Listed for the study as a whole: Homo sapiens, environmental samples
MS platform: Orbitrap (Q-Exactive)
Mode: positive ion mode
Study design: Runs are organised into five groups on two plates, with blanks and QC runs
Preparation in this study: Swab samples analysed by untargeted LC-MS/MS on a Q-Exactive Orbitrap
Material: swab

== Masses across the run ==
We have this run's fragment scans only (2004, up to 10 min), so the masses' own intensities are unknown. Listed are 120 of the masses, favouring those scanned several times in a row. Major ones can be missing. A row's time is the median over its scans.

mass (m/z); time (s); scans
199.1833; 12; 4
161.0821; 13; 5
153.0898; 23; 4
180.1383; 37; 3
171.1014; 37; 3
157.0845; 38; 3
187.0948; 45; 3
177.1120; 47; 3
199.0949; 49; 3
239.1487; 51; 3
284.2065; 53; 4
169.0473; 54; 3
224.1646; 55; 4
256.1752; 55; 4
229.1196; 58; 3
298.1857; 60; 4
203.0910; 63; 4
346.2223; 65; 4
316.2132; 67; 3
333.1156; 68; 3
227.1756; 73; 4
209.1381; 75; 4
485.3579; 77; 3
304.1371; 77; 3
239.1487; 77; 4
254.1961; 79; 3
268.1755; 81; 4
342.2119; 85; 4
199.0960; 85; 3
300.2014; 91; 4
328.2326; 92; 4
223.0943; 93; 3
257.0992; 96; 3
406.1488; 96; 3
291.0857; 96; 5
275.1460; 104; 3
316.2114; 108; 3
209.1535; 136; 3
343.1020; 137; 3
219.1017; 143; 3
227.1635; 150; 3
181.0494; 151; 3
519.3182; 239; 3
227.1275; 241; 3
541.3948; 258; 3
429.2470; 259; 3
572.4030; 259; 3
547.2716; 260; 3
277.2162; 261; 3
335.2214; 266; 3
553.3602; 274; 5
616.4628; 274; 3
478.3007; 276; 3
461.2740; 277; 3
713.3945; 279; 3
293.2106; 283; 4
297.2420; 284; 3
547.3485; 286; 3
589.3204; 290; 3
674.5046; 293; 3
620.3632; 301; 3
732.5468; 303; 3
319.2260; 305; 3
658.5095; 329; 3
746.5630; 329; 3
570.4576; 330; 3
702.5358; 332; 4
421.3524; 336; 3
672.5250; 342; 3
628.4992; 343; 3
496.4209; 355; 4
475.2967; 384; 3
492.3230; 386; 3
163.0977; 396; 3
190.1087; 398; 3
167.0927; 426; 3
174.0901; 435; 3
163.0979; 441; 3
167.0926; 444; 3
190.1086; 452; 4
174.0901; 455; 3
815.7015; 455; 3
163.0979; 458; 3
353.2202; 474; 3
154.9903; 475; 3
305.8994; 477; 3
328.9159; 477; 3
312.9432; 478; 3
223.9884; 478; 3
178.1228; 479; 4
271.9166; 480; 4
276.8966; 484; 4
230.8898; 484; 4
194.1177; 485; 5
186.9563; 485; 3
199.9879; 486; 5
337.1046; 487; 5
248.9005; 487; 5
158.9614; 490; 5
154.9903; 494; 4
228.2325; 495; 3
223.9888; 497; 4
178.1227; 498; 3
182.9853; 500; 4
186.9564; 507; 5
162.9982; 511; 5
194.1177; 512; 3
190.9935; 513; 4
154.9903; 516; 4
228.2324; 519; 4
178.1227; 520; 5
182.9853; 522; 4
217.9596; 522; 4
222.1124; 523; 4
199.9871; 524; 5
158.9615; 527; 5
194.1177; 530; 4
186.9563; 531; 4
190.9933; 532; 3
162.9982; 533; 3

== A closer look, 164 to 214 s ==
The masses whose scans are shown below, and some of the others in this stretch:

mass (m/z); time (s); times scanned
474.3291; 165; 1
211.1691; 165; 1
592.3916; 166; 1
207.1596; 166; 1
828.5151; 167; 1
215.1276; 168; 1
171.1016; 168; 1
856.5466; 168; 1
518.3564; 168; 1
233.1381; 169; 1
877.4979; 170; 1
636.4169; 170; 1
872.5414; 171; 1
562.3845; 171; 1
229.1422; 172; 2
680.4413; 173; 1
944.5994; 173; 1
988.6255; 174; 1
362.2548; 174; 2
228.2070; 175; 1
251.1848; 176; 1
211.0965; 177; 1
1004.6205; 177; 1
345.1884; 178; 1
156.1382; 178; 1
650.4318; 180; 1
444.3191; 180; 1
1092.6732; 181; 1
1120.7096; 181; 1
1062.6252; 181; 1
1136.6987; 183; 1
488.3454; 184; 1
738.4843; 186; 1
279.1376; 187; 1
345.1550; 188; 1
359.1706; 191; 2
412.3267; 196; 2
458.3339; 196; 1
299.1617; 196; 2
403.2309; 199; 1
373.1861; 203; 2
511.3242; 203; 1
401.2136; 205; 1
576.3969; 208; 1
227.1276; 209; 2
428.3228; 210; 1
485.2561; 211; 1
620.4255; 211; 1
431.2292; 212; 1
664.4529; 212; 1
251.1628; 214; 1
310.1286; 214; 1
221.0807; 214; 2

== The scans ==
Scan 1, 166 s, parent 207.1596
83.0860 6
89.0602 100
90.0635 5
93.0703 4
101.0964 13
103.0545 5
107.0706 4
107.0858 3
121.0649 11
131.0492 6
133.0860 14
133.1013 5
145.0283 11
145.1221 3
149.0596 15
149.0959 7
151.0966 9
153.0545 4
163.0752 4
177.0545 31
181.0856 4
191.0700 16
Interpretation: Tentatively Triethylene glycol monobutyl ether, CCCCOCCOCCOCCO or a related isomer (C10H22O4, [M+H]+). Estimated probability 0.69. Class: Organooxygen compounds.
Candidates for C10H22O4 [M+H]+, with the chance of each:
- Triethylene glycol monobutyl ether, CCCCOCCOCCOCCO (0.25)
- not listed (0.75)
Peaks:
- m/z 83.0860 C6H11+
- m/z 89.0602 C4H9O2+ (loss of C6H14O2)
- m/z 93.0703 C7H9+
- m/z 101.0964 C6H13O+ (loss of C4H10O3)
- m/z 107.0706 C4H11O3+ (loss of C6H12O)
- m/z 151.0966 C6H15O4+ (loss of C4H8)

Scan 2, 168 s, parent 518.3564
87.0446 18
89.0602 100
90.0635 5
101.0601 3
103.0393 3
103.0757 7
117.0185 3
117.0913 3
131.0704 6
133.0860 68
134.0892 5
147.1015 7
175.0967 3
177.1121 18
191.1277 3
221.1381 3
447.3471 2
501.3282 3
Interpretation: C23H52NO11+; most likely C23H48O11 as [M+NH4]+. No structure assigned. Estimated probability 0.95. Class: Organooxygen compounds.
Peaks:
- m/z 87.0446 C4H7O2+
- m/z 89.0602 C4H9O2+
- m/z 103.0757 C5H11O2+
- m/z 131.0704 C6H11O3+
- m/z 147.1015 C7H15O3+

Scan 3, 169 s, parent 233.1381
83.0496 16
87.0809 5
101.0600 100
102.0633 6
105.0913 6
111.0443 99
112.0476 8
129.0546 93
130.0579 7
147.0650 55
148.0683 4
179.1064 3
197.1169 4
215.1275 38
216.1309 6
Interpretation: C11H21O5+; most likely C11H20O5 as [M+H]+. No structure assigned. Estimated probability 1.00. Class: Hydroxy acids and derivatives.
Candidates for C11H20O5 [M+H]+, with the chance of each:
- neopentyl glycol adipate, CC(C)(CO)COC(=O)CCCCC(=O)O (0.44)
- 6-(3-hydroxypentoxy)-6-oxohexanoic acid, CCC(O)CCOC(=O)CCCCC(=O)O (0.04)
- not listed (0.52)
Peaks:
- m/z 83.0496 C5H7O+ (loss of C6H14O4)
- m/z 87.0809 C5H11O+ (loss of C6H10O4)
- m/z 101.0600 C5H9O2+ (loss of C6H12O3)
- m/z 105.0913 C5H13O2+ (loss of C6H8O3)
- m/z 111.0443 C6H7O2+
- m/z 129.0546 C6H9O3+ (loss of C5H12O2)
- m/z 147.0650 C6H11O4+ (loss of C5H10O)
- m/z 197.1169 C11H17O3+ (loss of 2 H2O)
- m/z 215.1275 C11H19O4+ (loss of H2O)

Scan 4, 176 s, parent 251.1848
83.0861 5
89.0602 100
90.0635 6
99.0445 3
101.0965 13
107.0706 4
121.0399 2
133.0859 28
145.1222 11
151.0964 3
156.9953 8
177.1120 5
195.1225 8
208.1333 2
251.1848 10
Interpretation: Level 3: C12H26O5 | [M+H]+ | Tetraethyleneglycol monobutyl ether or isomer | C(COCCOCCO)OCCOCCCC.
Peaks:
- m/z 83.0861 C6H11+
- m/z 89.0602 C4H9O2+ (loss of C8H18O3)
- m/z 101.0965 C6H13O+ (loss of C6H14O4)
- m/z 107.0706 C4H11O3+ (loss of C8H16O2)
- m/z 145.1222 C8H17O2+ (loss of C4H10O3)
- m/z 151.0964 C6H15O4+ (loss of C6H12O)
- m/z 195.1225 C8H19O5+ (loss of C4H8)
- m/z 251.1848 precursor

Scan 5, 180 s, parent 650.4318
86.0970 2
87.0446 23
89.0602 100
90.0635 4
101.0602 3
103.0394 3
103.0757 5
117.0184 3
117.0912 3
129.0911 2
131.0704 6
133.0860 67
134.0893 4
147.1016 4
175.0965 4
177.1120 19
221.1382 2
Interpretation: C29H64NO14+; most likely C29H60O14 as [M+NH4]+. No structure assigned. Estimated probability 0.92. Class: Organooxygen compounds.
Peaks:
- m/z 87.0446 C4H7O2+
- m/z 89.0602 C4H9O2+
- m/z 103.0757 C5H11O2+
- m/z 131.0704 C6H11O3+
- m/z 175.0965 C8H15O4+

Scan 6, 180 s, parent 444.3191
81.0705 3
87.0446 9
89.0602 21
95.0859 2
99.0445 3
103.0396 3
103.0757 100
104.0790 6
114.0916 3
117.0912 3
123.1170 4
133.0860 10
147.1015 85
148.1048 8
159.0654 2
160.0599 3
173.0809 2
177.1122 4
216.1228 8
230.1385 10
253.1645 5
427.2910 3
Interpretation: C20H46NO9+; most likely C20H42O9 as [M+NH4]+. No structure assigned. Estimated probability 0.92. Class: Organooxygen compounds.
Candidates for C20H42O9 [M+NH4]+, with the chance of each:
- COCCOCCOCCOCCOCCOCCOCCOCCOC(C)C (0.10)
- CCCOCCOCCOCCOCCOCCOCCOCCOCCOC (0.04)
- not listed (0.86)
Peaks:
- m/z 87.0446 C4H7O2+
- m/z 89.0602 C4H9O2+
- m/z 103.0757 C5H11O2+
- m/z 123.1170 C9H15+
- m/z 147.1015 C7H15O3+
- m/z 216.1228 C10H18NO4+
- m/z 230.1385 C11H20NO4+
- m/z 253.1645 C11H25O6+ (loss of C9H21NO3)

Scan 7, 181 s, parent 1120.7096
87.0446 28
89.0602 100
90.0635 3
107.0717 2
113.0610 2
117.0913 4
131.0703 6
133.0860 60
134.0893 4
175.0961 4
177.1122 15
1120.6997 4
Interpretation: Small ions: 89.0602 C4H9O2+, 87.0446 C4H7O2+.

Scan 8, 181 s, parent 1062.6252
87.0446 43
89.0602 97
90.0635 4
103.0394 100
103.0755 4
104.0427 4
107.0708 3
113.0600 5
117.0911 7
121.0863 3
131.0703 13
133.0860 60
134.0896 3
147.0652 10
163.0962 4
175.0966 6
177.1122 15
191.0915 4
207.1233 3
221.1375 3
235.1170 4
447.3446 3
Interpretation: Small ions: 113.0600 C6H9O2+, 103.0394 C4H7O3+, 89.0602 C4H9O2+, 87.0446 C4H7O2+.

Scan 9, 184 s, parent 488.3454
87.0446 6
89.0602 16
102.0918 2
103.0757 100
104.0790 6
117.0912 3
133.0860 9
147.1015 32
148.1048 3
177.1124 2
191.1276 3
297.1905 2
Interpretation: C22H50NO10+; most likely C22H46O10 as [M+NH4]+. No structure assigned. Estimated probability 0.96. Class: Organooxygen compounds.
Candidates for C22H46O10 [M+NH4]+, with the chance of each:
- CCCOCCOCCOCCOCCOCCOCCOCCOCCOCCOC (0.49)
- COCCOCCOCCOCCOCCOCCOCCOCCOCCOC(C)C (0.14)
- not listed (0.37)
Peaks:
- m/z 87.0446 C4H7O2+
- m/z 89.0602 C4H9O2+
- m/z 103.0757 C5H11O2+
- m/z 147.1015 C7H15O3+

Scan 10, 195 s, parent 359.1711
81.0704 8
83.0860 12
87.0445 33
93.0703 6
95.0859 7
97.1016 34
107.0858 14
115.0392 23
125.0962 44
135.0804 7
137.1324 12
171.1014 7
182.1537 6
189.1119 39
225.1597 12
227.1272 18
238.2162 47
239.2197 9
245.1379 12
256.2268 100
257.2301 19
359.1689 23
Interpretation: Ion formula probably C17H27O8+. A better scan would help confirm this. Estimated probability 0.75.
Peaks:
- m/z 81.0704 C6H9+
- m/z 83.0860 C6H11+
- m/z 87.0445 C4H7O2+
- m/z 93.0703 C7H9+
- m/z 95.0859 C7H11+
- m/z 97.1016 C7H13+
- m/z 107.0858 C8H11+
- m/z 115.0392 C5H7O3+
- m/z 125.0962 C8H13O+
- m/z 135.0804 C9H11O+
- m/z 137.1324 C10H17+
- m/z 171.1014 C9H15O3+ (loss of C8H12O5)
- m/z 189.1119 C9H17O4+ (loss of C8H10O4)
- m/z 227.1272 C12H19O4+ (loss of C5H8O4)
- m/z 245.1379 C12H21O5+ (loss of C5H6O3)
- m/z 359.1689 precursor

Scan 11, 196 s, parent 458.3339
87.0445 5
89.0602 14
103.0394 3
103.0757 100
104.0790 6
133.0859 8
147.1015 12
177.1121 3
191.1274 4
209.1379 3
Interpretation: C21H48NO9+; most likely C21H44O9 as [M+NH4]+. No structure assigned. Estimated probability 0.95. Class: Organooxygen compounds.
Peaks:
- m/z 87.0445 C4H7O2+
- m/z 89.0602 C4H9O2+
- m/z 103.0757 C5H11O2+
- m/z 147.1015 C7H15O3+

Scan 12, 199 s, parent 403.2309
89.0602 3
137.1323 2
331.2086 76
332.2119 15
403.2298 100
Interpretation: C18H36NaO8+; most likely C18H36O8 as [M+Na]+. No structure assigned. Estimated probability 0.94. Class: Carboxylic acids and derivatives.
Peaks:
- m/z 331.2086 C15H32NaO6+ (loss of C3H4O2)
- m/z 403.2298 precursor

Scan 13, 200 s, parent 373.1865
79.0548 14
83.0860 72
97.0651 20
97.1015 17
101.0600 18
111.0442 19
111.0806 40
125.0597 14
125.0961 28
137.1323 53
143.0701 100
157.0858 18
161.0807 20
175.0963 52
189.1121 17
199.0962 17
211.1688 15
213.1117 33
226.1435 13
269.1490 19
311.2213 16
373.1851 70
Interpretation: C18H29O8+; most likely C18H28O8 as [M+H]+. No structure assigned. Estimated probability 0.80.
Peaks:
- m/z 79.0548 C6H7+
- m/z 83.0860 C6H11+
- m/z 97.0651 C6H9O+
- m/z 97.1015 C7H13+
- m/z 101.0600 C5H9O2+
- m/z 111.0442 C6H7O2+
- m/z 111.0806 C7H11O+
- m/z 125.0597 C7H9O2+
- m/z 125.0961 C8H13O+
- m/z 137.1323 C10H17+
- m/z 143.0701 C7H11O3+
- m/z 157.0858 C8H13O3+
- m/z 161.0807 C7H13O4+
- m/z 175.0963 C8H15O4+ (loss of C10H14O4)
- m/z 189.1121 C9H17O4+ (loss of C9H12O4)
- m/z 199.0962 C10H15O4+ (loss of C8H14O4)
- m/z 211.1688 C13H23O2+ (loss of C5H6O6)
- m/z 213.1117 C11H17O4+ (loss of C7H12O4)
- m/z 373.1851 precursor

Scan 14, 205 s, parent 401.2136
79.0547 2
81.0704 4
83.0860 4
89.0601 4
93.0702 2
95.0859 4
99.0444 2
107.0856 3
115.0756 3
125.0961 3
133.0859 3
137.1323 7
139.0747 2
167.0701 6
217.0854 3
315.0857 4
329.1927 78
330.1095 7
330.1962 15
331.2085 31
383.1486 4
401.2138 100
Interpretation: Ranked ion formulas (unconfirmed): C24H33O3S+, score 0.63. If C24H33O3S+: fragment formulas: 331.2085 C21H31OS+, 329.1927 C21H29OS+, 167.0701 C9H11O3+, 137.1323 C10H17+, 125.0961 C8H13O+, 95.0859 C7H11+, 83.0860 C6H11+, 81.0704 C6H9+.

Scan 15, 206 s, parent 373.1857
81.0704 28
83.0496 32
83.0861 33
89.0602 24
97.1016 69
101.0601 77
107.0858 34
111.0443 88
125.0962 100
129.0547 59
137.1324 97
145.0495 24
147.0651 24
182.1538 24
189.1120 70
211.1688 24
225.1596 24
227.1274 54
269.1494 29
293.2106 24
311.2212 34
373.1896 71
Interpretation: Neutral losses: C6H10O4 to 227.1274. Small ions: 137.1324 C10H17+, 111.0443 C6H7O2+, 107.0858 C8H11+, 101.0601 C5H9O2+, 97.1016 C7H13+, 89.0602 C4H9O2+, 83.0861 C6H11+, 83.0496 C5H7O+, 81.0704 C6H9+.

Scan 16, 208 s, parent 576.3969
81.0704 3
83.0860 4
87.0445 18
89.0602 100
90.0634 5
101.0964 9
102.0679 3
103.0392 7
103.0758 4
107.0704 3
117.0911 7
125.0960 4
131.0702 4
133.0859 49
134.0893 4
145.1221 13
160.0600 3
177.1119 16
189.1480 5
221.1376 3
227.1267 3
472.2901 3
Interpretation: Ion formula probably C26H58NO12+. Estimated probability 0.51.
Peaks:
- m/z 83.0860 C6H11+
- m/z 87.0445 C4H7O2+
- m/z 89.0602 C4H9O2+
- m/z 101.0964 C6H13O+
- m/z 103.0392 C4H7O3+
- m/z 117.0911 C6H13O2+
- m/z 131.0702 C6H11O3+
- m/z 145.1221 C8H17O2+
- m/z 189.1480 C10H21O3+

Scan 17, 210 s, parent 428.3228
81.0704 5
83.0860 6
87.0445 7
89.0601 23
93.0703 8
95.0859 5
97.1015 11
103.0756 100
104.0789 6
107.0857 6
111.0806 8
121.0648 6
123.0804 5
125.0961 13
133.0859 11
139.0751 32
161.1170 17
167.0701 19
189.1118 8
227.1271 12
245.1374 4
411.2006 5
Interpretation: Ion formula probably C20H46NO8+. Estimated probability 0.59.
Peaks:
- m/z 81.0704 C6H9+
- m/z 83.0860 C6H11+
- m/z 87.0445 C4H7O2+
- m/z 89.0601 C4H9O2+
- m/z 93.0703 C7H9+
- m/z 95.0859 C7H11+
- m/z 97.1015 C7H13+
- m/z 103.0756 C5H11O2+
- m/z 107.0857 C8H11+
- m/z 111.0806 C7H11O+
- m/z 121.0648 C8H9O+
- m/z 123.0804 C8H11O+
- m/z 125.0961 C8H13O+
- m/z 139.0751 C8H11O2+
- m/z 161.1170 C8H17O3+
- m/z 167.0701 C9H11O3+
- m/z 189.1118 C9H17O4+
- m/z 227.1271 C12H19O4+

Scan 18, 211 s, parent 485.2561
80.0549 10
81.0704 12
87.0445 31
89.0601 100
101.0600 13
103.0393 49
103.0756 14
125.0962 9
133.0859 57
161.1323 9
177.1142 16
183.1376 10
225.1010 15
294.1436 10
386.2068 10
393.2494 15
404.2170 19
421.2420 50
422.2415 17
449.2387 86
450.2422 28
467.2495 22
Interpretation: Neutral losses: CH2O2 + H2O to 421.2420. Small ions: 161.1323 C12H17+, 103.0756 C5H11O2+, 103.0393 C4H7O3+, 101.0600 C5H9O2+, 89.0601 C4H9O2+, 87.0445 C4H7O2+, 81.0704 C6H9+.

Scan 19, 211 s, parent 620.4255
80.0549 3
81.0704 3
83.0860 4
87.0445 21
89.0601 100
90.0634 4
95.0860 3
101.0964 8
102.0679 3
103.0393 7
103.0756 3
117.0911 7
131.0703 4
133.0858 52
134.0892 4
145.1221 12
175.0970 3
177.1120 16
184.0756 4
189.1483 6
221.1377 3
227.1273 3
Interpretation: Small ions: 103.0393 C4H7O3+, 101.0964 C6H13O+, 89.0601 C4H9O2+, 87.0445 C4H7O2+. Ranked ion formulas (unconfirmed): C32H63NO8P+, score 0.24.

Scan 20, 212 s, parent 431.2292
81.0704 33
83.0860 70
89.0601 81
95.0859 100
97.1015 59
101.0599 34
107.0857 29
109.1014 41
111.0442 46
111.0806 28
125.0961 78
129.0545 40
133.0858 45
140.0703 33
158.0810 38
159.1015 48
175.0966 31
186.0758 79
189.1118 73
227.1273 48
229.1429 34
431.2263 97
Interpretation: Ion formula probably C21H35O9+. A better scan would help confirm this. Estimated probability 0.82.
Peaks:
- m/z 81.0704 C6H9+
- m/z 83.0860 C6H11+
- m/z 89.0601 C4H9O2+
- m/z 95.0859 C7H11+
- m/z 97.1015 C7H13+
- m/z 101.0599 C5H9O2+
- m/z 107.0857 C8H11+
- m/z 109.1014 C8H13+
- m/z 111.0442 C6H7O2+
- m/z 111.0806 C7H11O+
- m/z 125.0961 C8H13O+
- m/z 129.0545 C6H9O3+
- m/z 159.1015 C8H15O3+
- m/z 175.0966 C8H15O4+
- m/z 189.1118 C9H17O4+
- m/z 227.1273 C12H19O4+
- m/z 229.1429 C12H21O4+
- m/z 431.2263 precursor

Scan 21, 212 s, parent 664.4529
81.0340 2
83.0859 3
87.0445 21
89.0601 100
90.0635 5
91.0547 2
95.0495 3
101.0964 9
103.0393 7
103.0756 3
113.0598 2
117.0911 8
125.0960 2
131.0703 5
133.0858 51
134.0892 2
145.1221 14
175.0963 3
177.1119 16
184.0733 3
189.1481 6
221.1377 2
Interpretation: Ranked ion formulas (unconfirmed): C34H67NO9P+, score 0.55. Top candidate: [M+H]+ of C34H66NO9P. If C34H67NO9P+: fragments: 189.1481 C10H21O3+, 145.1221 C8H17O2+, 131.0703 C6H11O3+, 117.0911 C6H13O2+, 103.0393 C4H7O3+, 101.0964 C6H13O+, 87.0445 C4H7O2+.

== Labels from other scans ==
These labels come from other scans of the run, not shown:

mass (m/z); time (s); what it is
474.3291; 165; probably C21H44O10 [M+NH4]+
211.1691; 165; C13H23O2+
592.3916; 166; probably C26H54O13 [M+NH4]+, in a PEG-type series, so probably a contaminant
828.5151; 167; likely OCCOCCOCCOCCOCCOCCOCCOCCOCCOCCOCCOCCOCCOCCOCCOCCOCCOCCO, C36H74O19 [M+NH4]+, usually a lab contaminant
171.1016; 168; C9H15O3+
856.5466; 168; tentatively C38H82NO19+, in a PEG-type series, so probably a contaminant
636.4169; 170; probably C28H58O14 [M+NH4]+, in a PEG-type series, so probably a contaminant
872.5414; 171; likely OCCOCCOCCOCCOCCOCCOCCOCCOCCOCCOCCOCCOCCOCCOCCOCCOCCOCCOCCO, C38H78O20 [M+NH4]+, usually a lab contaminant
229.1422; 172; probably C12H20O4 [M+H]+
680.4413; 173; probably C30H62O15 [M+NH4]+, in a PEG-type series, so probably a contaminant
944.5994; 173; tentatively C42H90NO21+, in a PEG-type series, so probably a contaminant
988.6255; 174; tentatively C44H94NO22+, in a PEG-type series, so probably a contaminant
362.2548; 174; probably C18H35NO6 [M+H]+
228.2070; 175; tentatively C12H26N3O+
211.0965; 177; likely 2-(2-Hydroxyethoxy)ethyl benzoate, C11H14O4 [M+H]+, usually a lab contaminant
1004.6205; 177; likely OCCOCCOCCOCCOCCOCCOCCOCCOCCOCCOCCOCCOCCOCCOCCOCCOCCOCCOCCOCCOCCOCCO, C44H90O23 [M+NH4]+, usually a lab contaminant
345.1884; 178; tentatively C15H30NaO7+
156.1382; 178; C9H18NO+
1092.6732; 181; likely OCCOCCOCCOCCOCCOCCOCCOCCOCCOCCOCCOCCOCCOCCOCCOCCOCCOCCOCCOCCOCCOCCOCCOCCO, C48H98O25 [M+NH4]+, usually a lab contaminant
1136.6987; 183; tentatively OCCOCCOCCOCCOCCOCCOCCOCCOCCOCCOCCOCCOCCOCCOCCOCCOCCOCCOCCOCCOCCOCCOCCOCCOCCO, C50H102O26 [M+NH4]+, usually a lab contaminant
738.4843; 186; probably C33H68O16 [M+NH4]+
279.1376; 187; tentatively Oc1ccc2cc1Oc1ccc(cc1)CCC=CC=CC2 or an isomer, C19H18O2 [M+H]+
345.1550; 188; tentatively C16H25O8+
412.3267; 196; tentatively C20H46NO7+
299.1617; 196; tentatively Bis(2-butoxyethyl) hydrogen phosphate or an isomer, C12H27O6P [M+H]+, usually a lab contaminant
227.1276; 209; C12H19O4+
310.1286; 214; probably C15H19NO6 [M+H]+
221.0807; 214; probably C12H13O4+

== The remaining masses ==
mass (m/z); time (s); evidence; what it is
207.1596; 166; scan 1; tentatively Triethylene glycol monobutyl ether or an isomer, C10H22O4 [M+H]+, usually a lab contaminant
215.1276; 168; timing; probably [M+H-H2O]+ of the molecule that gives 233.1381 (C11H20O5)
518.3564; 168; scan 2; probably C23H48O11 [M+NH4]+
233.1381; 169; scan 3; probably C11H20O5 [M+H]+
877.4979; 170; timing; probably [M+Na]+ of the molecule that gives 872.5414 (C38H78O20), usually a lab contaminant
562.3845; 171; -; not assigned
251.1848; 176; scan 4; tentatively Tetraethyleneglycol monobutyl ether or an isomer, C12H26O5 [M+H]+, usually a lab contaminant
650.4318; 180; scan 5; probably C29H60O14 [M+NH4]+
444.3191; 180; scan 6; probably C20H42O9 [M+NH4]+
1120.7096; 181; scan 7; not assigned
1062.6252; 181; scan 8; not assigned
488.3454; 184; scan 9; probably C22H46O10 [M+NH4]+
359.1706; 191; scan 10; tentatively C17H27O8+
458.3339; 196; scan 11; probably C21H44O9 [M+NH4]+
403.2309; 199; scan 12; probably C18H36O8 [M+Na]+
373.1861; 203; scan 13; probably C18H28O8 [M+H]+
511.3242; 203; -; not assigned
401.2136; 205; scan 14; not assigned
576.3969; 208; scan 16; tentatively C26H58NO12+
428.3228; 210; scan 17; tentatively C20H46NO8+
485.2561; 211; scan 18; not assigned
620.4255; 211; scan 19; not assigned
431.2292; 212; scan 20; tentatively C21H35O9+
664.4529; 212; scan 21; not assigned
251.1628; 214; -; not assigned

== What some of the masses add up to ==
- At 169 s, 2 masses probably come from one molecule, C11H20O5: 233.1381 [M+H]+ and 215.1276 [M+H-H2O]+.
- At 171 s, 2 masses probably come from one molecule, likely OCCOCCOCCOCCOCCOCCOCCOCCOCCOCCOCCOCCOCCOCCOCCOCCOCCOCCOCCO (C38H78O20), usually a lab contaminant: 872.5414 [M+NH4]+ and 877.4979 [M+Na]+.